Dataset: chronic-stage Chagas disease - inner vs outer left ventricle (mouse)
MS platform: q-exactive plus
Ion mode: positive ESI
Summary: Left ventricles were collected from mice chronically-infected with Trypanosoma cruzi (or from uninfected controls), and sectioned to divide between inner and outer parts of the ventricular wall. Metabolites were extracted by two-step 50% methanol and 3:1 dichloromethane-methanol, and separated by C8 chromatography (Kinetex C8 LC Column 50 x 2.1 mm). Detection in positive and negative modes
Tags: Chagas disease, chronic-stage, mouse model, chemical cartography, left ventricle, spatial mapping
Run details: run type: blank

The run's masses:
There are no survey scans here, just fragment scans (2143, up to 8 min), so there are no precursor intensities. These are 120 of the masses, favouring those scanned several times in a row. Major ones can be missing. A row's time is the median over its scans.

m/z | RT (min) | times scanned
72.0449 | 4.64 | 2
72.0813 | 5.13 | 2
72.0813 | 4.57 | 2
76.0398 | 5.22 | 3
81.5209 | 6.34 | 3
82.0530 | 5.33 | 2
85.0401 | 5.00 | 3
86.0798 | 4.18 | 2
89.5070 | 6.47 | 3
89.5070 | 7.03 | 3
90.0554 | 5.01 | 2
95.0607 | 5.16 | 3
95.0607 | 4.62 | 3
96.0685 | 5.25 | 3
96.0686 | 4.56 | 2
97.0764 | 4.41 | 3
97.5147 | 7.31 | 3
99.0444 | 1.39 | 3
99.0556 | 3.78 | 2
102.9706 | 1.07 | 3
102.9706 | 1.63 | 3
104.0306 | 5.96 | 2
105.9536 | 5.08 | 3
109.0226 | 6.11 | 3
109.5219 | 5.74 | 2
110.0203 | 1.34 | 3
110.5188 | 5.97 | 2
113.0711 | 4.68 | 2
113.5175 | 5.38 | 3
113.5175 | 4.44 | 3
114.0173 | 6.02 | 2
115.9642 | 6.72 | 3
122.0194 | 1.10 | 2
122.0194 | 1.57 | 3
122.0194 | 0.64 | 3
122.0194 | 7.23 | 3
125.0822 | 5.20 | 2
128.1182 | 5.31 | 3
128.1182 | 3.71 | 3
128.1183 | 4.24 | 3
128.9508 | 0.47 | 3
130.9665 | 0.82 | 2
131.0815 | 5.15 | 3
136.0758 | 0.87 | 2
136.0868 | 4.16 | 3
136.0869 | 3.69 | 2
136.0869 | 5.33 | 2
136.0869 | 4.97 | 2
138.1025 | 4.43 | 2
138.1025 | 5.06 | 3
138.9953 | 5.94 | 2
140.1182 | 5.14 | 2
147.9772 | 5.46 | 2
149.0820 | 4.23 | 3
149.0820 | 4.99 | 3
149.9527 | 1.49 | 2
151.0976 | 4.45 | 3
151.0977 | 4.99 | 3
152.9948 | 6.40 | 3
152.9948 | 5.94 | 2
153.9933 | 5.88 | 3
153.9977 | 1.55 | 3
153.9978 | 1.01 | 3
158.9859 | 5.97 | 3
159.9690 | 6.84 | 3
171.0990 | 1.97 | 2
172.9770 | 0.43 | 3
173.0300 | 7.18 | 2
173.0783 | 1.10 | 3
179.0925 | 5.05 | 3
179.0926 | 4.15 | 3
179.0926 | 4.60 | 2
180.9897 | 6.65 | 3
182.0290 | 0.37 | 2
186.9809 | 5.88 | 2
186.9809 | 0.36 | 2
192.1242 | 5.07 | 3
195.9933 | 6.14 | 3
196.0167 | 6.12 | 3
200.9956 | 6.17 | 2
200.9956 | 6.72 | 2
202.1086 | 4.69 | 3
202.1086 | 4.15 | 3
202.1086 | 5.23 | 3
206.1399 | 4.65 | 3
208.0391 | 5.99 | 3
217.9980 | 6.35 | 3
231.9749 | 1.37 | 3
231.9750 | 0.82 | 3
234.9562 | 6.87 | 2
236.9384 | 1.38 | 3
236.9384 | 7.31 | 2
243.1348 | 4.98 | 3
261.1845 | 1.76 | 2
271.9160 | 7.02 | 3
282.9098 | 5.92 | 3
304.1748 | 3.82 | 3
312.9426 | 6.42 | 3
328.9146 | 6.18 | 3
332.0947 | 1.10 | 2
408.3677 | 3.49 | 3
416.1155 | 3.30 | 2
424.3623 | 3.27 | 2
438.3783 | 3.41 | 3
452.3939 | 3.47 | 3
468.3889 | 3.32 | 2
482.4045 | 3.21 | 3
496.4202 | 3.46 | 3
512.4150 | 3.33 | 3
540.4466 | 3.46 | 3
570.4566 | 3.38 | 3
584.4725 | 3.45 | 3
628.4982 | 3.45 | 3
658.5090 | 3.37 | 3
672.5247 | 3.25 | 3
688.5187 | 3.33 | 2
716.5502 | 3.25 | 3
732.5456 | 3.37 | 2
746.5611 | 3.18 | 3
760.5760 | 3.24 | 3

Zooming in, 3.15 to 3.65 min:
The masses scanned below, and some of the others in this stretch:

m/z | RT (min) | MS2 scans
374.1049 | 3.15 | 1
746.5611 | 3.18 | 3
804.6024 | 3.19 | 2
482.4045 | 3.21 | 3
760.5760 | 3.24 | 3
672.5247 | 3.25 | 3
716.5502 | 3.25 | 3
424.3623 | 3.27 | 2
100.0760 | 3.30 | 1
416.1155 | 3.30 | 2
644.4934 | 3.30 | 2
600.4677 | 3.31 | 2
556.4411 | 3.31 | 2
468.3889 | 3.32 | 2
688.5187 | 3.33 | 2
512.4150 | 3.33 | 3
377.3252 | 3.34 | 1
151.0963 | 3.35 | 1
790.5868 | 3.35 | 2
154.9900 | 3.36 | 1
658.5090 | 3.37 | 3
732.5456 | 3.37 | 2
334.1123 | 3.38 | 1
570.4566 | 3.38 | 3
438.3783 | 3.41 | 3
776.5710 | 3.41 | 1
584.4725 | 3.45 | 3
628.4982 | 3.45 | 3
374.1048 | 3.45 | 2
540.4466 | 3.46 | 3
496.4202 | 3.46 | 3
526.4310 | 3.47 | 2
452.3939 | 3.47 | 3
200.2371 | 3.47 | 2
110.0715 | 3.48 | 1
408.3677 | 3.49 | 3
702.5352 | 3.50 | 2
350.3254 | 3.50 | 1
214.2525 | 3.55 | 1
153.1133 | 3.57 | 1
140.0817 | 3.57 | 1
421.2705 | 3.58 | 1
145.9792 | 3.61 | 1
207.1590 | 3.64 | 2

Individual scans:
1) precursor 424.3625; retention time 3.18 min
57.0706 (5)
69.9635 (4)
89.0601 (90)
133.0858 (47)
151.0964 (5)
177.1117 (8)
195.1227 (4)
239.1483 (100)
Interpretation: [M+NH4]+ of C22H46O6; probably Laureth-5, CCCCCCCCCCCCOCCOCCOCCOCCOCCO or a near isomer. Class: Organooxygen compounds.
Structure candidates for C22H46O6 [M+NH4]+, most likely first:
  Laureth-5, CCCCCCCCCCCCOCCOCCOCCOCCOCCO (0.24)
  CCCCCCCCCCC(C)OCCOCCOCCOCCOCCO (0.17)
  CCCCCCCCCC(CC)OCCOCCOCCOCCOCCO (0.09)
  CCCCCCCC(CCCC)OCCOCCOCCOCCOCCO (0.04)
  something else (0.46)
Assigned peaks:
  57.0706: C4H9+
  151.0964: C6H15O4+
  195.1227: C8H19O5+
  239.1483: C10H23O6+ (loss of C12H27N)

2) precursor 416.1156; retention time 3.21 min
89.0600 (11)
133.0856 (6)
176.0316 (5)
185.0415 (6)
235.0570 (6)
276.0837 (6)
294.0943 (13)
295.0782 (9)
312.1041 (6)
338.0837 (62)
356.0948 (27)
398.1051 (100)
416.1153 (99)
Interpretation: Ion C15H23NNaO11+, likely [M+Na]+ of C15H23NO11; structure open.
Structure candidates for C15H23NO11 [M+Na]+, most likely first:
  CC(=O)NC1C(O)CC(O)(C(=O)O)OC1C(O)C(COC(C)=O)OC(C)=O (0.16)
  CC(=O)NC1C(O)CC(O)(C(=O)O)OC1C(OC(C)=O)C(O)COC(C)=O (0.10)
  something else (0.74)
Assigned peaks:
  89.0600: C4H9O2+
  133.0856: C6H13O3+
  176.0316: C7H7NNaO3+
  185.0415: C6H10NaO5+
  235.0570: C10H12NaO5+ (loss of C5H11NO6)
  276.0837: C12H15NNaO5+ (loss of C3H8O6)
  294.0943: C12H17NNaO6+ (loss of C3H6O5)
  295.0782: C12H16NaO7+ (loss of C3H7NO4)
  312.1041: C12H19NNaO7+ (loss of C3H4O4)
  338.0837: C13H17NNaO8+ (loss of C2H6O3)
  356.0948: C13H19NNaO9+ (loss of C2H4O2)
  398.1051: C15H21NNaO10+ (loss of H2O)
  416.1153: precursor

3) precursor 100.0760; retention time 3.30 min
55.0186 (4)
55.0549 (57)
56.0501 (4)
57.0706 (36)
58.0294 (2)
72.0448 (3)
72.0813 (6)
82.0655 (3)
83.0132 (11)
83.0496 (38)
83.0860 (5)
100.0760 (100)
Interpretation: Ion formula C5H10NO+; adduct and structure open.
Assigned peaks:
  55.0186: C3H3O+ (loss of C2H7N)
  55.0549: C4H7+ (loss of CH3NO)
  56.0501: C3H6N+ (loss of C2H4O)
  57.0706: C4H9+ (loss of HNCO)
  72.0448: C3H6NO+ (loss of C2H4)
  72.0813: C4H10N+ (loss of CO)
  82.0655: C5H8N+ (loss of H2O)
  83.0496: C5H7O+ (loss of NH3)
  100.0760: precursor

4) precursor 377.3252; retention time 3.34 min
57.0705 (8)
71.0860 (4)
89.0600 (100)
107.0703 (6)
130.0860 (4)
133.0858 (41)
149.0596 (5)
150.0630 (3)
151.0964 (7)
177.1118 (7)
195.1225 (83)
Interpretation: Tentatively 2-[2-[2-(2-tridecoxyethoxy)ethoxy]ethoxy]ethanol, CCCCCCCCCCCCCOCCOCCOCCOCCO or a related isomer (C21H44O5, [M+H]+). Class: Organooxygen compounds.
Structure candidates for C21H44O5 [M+H]+, most likely first:
  2-[2-[2-(2-tridecoxyethoxy)ethoxy]ethoxy]ethanol, CCCCCCCCCCCCCOCCOCCOCCOCCO (0.35)
  something else (0.65)
Assigned peaks:
  57.0705: C4H9+
  107.0703: C4H11O3+
  151.0964: C6H15O4+
  195.1225: C8H19O5+ (loss of C13H26)

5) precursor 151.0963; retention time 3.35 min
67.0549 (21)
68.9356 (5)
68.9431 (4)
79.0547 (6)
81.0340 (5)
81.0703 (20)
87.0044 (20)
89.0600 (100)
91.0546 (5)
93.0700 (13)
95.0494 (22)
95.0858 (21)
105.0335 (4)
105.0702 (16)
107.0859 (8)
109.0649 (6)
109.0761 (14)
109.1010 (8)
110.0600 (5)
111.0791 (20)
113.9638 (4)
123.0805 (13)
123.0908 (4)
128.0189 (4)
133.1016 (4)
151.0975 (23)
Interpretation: Ion formula C6H15O4+; adduct and structure open. Possibly formed in the source.

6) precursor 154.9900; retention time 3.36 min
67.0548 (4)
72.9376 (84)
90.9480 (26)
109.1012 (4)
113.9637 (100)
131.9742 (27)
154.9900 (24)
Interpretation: Reads as inorganic or metal-containing ion.

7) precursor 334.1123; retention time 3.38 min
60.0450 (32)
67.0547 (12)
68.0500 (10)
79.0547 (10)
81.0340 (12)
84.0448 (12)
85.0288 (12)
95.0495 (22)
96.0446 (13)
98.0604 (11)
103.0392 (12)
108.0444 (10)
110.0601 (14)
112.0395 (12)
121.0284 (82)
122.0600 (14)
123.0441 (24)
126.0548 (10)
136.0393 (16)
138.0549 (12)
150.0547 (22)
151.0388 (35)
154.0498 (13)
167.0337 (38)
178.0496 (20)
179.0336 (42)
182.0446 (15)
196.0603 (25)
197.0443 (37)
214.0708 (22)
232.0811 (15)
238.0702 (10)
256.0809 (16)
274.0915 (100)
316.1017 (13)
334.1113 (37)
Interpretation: Level 3: related to the [M+H-H2O]+ ion of N-acetylneuraminate, CC(O)=NC1C(O)CC(O)(C(=O)O)OC1C(O)C(O)CO, with +C2H2O (+42.0106 Da). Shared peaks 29, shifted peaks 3. Ion formula C13H20NO9+. The scaffold is a hypothesis.
Assigned peaks:
  60.0450: C2H6NO+
  68.0500: C4H6N+
  81.0340: C5H5O+
  84.0448: C4H6NO+
  85.0288: C4H5O2+
  98.0604: C5H8NO+
  103.0392: C4H7O3+
  108.0444: C6H6NO+
  110.0601: C6H8NO+
  112.0395: C5H6NO2+
  121.0284: C7H5O2+
  122.0600: C7H8NO+
  123.0441: C7H7O2+
  126.0548: C6H8NO2+
  136.0393: C7H6NO2+ (loss of C6H14O7)
  138.0549: C7H8NO2+ (loss of C6H12O7)
  150.0547: C8H8NO2+ (loss of C5H12O7)
  151.0388: C8H7O3+ (loss of C5H13NO6)
  154.0498: C7H8NO3+ (loss of C6H12O6)
  167.0337: C8H7O4+ (loss of C5H13NO5)
  178.0496: C9H8NO3+
  179.0336: C9H7O4+
  196.0603: C9H10NO4+ (loss of C4H10O5)
  197.0443: C9H9O5+ (loss of C4H11NO4)
  214.0708: C9H12NO5+ (loss of C4H8O4)
  232.0811: C9H14NO6+ (loss of C4H6O3)
  238.0702: C11H12NO5+
  256.0809: C11H14NO6+ (loss of C2H6O3)
  274.0915: C11H16NO7+ (loss of C2H4O2)
  316.1017: C13H18NO8+ (loss of H2O)
  334.1113: precursor

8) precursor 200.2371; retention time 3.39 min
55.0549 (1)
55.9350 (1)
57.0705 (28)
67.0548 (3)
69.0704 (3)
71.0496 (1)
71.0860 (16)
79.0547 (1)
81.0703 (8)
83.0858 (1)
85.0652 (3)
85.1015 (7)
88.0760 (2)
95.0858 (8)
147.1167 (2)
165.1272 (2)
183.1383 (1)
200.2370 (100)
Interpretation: Ion formula C13H30N+; adduct and structure open.
Assigned peaks:
  55.0549: C4H7+
  57.0705: C4H9+ (loss of C9H21N)
  69.0704: C5H9+
  71.0860: C5H11+ (loss of C8H19N)
  83.0858: C6H11+
  85.1015: C6H13+ (loss of C7H17N)
  200.2370: precursor

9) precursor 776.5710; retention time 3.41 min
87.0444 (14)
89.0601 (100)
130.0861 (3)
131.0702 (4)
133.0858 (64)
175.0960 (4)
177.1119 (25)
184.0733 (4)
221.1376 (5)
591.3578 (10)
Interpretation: Ion formula probably C38H82NO14+. Class: Organooxygen compounds.
Structure candidates for C38H78O14 [M+NH4]+, most likely first:
  CCCCCCCCCCCCOCCOCCOCCOCCOCCOCCOCCOCCOCCOCCOCCOCCOCCO (0.42)
  something else (0.58)
Assigned peaks:
  87.0444: C4H7O2+
  89.0601: C4H9O2+
  133.0858: C6H13O3+
  177.1119: C8H17O4+
  221.1376: C10H21O5+
  591.3578: C26H55O14+ (loss of C12H27N)

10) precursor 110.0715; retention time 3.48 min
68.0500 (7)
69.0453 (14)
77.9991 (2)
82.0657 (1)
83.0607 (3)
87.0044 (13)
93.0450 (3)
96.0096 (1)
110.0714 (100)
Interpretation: Ion formula C5H8N3+; adduct and structure open.
Assigned peaks:
  68.0500: C4H6N+ (loss of CH2N2)
  69.0453: C3H5N2+ (loss of C2H3N)
  83.0607: C4H7N2+ (loss of HCN)
  93.0450: C5H5N2+ (loss of NH3)
  110.0714: precursor

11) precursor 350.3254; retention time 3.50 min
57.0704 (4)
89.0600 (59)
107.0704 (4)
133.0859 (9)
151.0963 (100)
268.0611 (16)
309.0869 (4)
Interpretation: Tentatively 2-[2-(2-tridecoxyethoxy)ethoxy]ethanol, CCCCCCCCCCCCCOCCOCCOCCO or a related isomer (C19H40O4, [M+NH4]+). Class: Organooxygen compounds.
Structure candidates for C19H40O4 [M+NH4]+, most likely first:
  2-[2-(2-tridecoxyethoxy)ethoxy]ethanol, CCCCCCCCCCCCCOCCOCCOCCO (0.31)
  2-[2-(2-tridecan-2-yloxyethoxy)ethoxy]ethanol, CCCCCCCCCCCC(C)OCCOCCOCCO (0.09)
  something else (0.60)
Assigned peaks:
  57.0704: C4H9+
  151.0963: C6H15O4+ (loss of C13H29N)

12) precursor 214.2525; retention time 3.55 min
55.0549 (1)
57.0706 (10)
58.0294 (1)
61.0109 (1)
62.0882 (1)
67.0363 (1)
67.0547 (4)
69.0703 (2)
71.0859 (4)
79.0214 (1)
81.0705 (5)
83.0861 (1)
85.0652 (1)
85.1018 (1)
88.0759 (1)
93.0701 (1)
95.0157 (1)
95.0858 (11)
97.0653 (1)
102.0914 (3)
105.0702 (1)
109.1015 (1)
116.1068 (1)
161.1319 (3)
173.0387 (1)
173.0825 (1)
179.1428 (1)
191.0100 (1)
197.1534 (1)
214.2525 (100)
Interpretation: Ion formula C14H32N+; adduct and structure open.

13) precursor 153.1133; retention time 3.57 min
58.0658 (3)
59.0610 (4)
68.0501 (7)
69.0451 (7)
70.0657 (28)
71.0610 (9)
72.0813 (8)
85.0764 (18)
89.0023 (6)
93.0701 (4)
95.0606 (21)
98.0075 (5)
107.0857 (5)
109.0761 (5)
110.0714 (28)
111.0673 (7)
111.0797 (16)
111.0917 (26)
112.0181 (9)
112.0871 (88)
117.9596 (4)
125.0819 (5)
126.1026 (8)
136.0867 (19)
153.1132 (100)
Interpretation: Ion formula C7H13N4+; adduct and structure open.
Assigned peaks:
  59.0610: C2H7N2+ (loss of C5H6N2)
  68.0501: C4H6N+ (loss of C3H7N3)
  69.0451: C3H5N2+ (loss of C4H8N2)
  70.0657: C4H8N+ (loss of C3H5N3)
  71.0610: C3H7N2+ (loss of C4H6N2)
  72.0813: C4H10N+ (loss of C3H3N3)
  85.0764: C4H9N2+ (loss of C3H4N2)
  95.0606: C5H7N2+ (loss of C2H6N2)
  109.0761: C6H9N2+ (loss of CH4N2)
  110.0714: C5H8N3+ (loss of C2H5N)
  111.0673: C4H7N4+ (loss of C3H6)
  111.0917: C6H11N2+ (loss of CH2N2)
  112.0871: C5H10N3+ (loss of C2H3N)
  125.0819: C5H9N4+ (loss of C2H4)
  126.1026: C6H12N3+ (loss of HCN)
  136.0867: C7H10N3+ (loss of NH3)
  153.1132: precursor

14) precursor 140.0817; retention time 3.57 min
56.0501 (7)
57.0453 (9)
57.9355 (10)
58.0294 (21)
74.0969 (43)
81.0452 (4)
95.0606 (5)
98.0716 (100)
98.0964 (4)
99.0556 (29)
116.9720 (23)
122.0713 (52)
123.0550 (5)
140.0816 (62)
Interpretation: Ion C6H10N3O+, likely [M+H]+ of C6H9N3O; structure open. Class: Organonitrogen compounds.
Assigned peaks:
  56.0501: C3H6N+ (loss of C3H4N2O)
  57.0453: C2H5N2+ (loss of C4H5NO)
  58.0294: C2H4NO+ (loss of C4H6N2)
  81.0452: C4H5N2+ (loss of C2H5NO)
  95.0606: C5H7N2+ (loss of CH3NO)
  98.0716: C4H8N3+ (loss of C2H2O)
  99.0556: C4H7N2O+ (loss of C2H3N)
  122.0713: C6H8N3+ (loss of H2O)
  123.0550: C6H7N2O+ (loss of NH3)
  140.0816: precursor

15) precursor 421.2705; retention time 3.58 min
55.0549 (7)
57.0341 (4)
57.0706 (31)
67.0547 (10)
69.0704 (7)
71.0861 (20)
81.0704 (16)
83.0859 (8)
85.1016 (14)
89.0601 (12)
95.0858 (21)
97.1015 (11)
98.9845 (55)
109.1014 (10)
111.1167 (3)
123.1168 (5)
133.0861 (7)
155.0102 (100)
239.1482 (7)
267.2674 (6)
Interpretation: Ion formula probably C21H42O6P+. Class: Glycerophospholipids.
Structure candidates for C21H41O6P [M+H]+, most likely first:
  CPA(18:0/0:0), CCCCCCCCCCCCCCCCCC(=O)OCC1COP(=O)(O)O1 (0.41)
  something else (0.59)
Assigned peaks:
  55.0549: C4H7+
  57.0341: C3H5O+
  57.0706: C4H9+
  67.0547: C5H7+
  69.0704: C5H9+
  71.0861: C5H11+
  81.0704: C6H9+
  83.0859: C6H11+
  85.1016: C6H13+
  95.0858: C7H11+
  97.1015: C7H13+
  98.9845: H4O4P+
  109.1014: C8H13+
  123.1168: C9H15+
  155.0102: C3H8O5P+
  267.2674: C18H35O+ (loss of C3H7O5P)

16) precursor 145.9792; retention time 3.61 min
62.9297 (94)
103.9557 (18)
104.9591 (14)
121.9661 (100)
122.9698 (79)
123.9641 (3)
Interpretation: Reads as inorganic or metal-containing ion.

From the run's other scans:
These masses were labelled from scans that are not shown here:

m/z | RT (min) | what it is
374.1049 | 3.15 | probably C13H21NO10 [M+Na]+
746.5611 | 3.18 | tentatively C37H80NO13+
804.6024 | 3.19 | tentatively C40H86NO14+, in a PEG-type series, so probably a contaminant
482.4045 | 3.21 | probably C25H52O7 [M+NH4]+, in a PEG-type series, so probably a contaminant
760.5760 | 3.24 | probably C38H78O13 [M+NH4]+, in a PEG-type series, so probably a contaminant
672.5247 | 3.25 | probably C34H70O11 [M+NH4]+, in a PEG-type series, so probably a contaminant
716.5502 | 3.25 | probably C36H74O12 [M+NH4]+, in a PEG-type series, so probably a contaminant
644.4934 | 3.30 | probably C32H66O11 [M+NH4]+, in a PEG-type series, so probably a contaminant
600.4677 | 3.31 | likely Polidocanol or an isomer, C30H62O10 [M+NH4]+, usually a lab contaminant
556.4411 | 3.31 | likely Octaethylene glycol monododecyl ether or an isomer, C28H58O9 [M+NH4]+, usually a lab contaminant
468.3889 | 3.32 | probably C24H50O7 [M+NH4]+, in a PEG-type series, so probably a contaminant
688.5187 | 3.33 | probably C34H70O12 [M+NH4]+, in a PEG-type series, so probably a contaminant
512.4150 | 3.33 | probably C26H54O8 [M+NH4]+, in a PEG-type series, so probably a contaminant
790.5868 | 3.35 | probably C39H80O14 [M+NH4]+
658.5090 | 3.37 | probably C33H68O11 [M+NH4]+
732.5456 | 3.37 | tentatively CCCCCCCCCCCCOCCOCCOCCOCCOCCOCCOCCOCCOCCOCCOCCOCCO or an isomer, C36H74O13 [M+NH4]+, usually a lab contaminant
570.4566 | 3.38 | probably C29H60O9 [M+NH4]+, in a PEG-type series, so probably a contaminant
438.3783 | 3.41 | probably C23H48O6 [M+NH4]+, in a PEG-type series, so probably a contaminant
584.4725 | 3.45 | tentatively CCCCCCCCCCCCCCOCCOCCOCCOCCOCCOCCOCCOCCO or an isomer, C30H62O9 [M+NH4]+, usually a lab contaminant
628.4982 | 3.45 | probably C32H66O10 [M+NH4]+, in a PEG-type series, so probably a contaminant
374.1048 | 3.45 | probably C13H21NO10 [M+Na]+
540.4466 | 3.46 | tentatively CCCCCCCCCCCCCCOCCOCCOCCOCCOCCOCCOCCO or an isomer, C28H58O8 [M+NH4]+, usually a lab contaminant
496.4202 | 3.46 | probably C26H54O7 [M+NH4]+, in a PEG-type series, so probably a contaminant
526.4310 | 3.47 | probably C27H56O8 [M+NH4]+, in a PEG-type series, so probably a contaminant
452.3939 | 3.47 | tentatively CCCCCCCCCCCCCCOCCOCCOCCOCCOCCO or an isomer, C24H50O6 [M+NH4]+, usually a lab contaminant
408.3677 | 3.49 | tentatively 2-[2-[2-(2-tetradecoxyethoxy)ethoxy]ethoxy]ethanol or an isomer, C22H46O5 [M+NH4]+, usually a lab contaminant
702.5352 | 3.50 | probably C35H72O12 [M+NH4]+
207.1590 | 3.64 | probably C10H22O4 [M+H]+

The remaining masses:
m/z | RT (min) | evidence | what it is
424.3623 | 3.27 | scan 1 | likely Laureth-5 or an isomer, C22H46O6 [M+NH4]+, usually a lab contaminant
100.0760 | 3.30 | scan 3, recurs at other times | C5H10NO+ (perhaps background, or a peak's tail)
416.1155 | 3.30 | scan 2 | probably C15H23NO11 [M+Na]+
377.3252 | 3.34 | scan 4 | tentatively 2-[2-[2-(2-tridecoxyethoxy)ethoxy]ethoxy]ethanol or an isomer, C21H44O5 [M+H]+, usually a lab contaminant
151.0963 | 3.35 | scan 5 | probably C6H15O4+
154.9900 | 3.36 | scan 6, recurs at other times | probably an inorganic or metal-containing ion (perhaps background, or a peak's tail)
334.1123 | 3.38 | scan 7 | C13H20NO9+
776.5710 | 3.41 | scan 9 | tentatively C38H82NO14+, in a PEG-type series, so probably a contaminant
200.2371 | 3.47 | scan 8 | C13H30N+
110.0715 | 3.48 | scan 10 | C5H8N3+
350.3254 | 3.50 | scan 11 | tentatively 2-[2-(2-tridecoxyethoxy)ethoxy]ethanol or an isomer, C19H40O4 [M+NH4]+, usually a lab contaminant
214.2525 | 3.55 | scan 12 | probably C14H32N+
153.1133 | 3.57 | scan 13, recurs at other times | C7H13N4+ (perhaps background, or a peak's tail)
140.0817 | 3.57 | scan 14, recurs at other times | probably C6H9N3O [M+H]+ (perhaps background, or a peak's tail)
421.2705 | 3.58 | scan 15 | tentatively C21H42O6P+
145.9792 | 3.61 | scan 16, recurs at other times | probably an inorganic or metal-containing ion (perhaps background, or a peak's tail)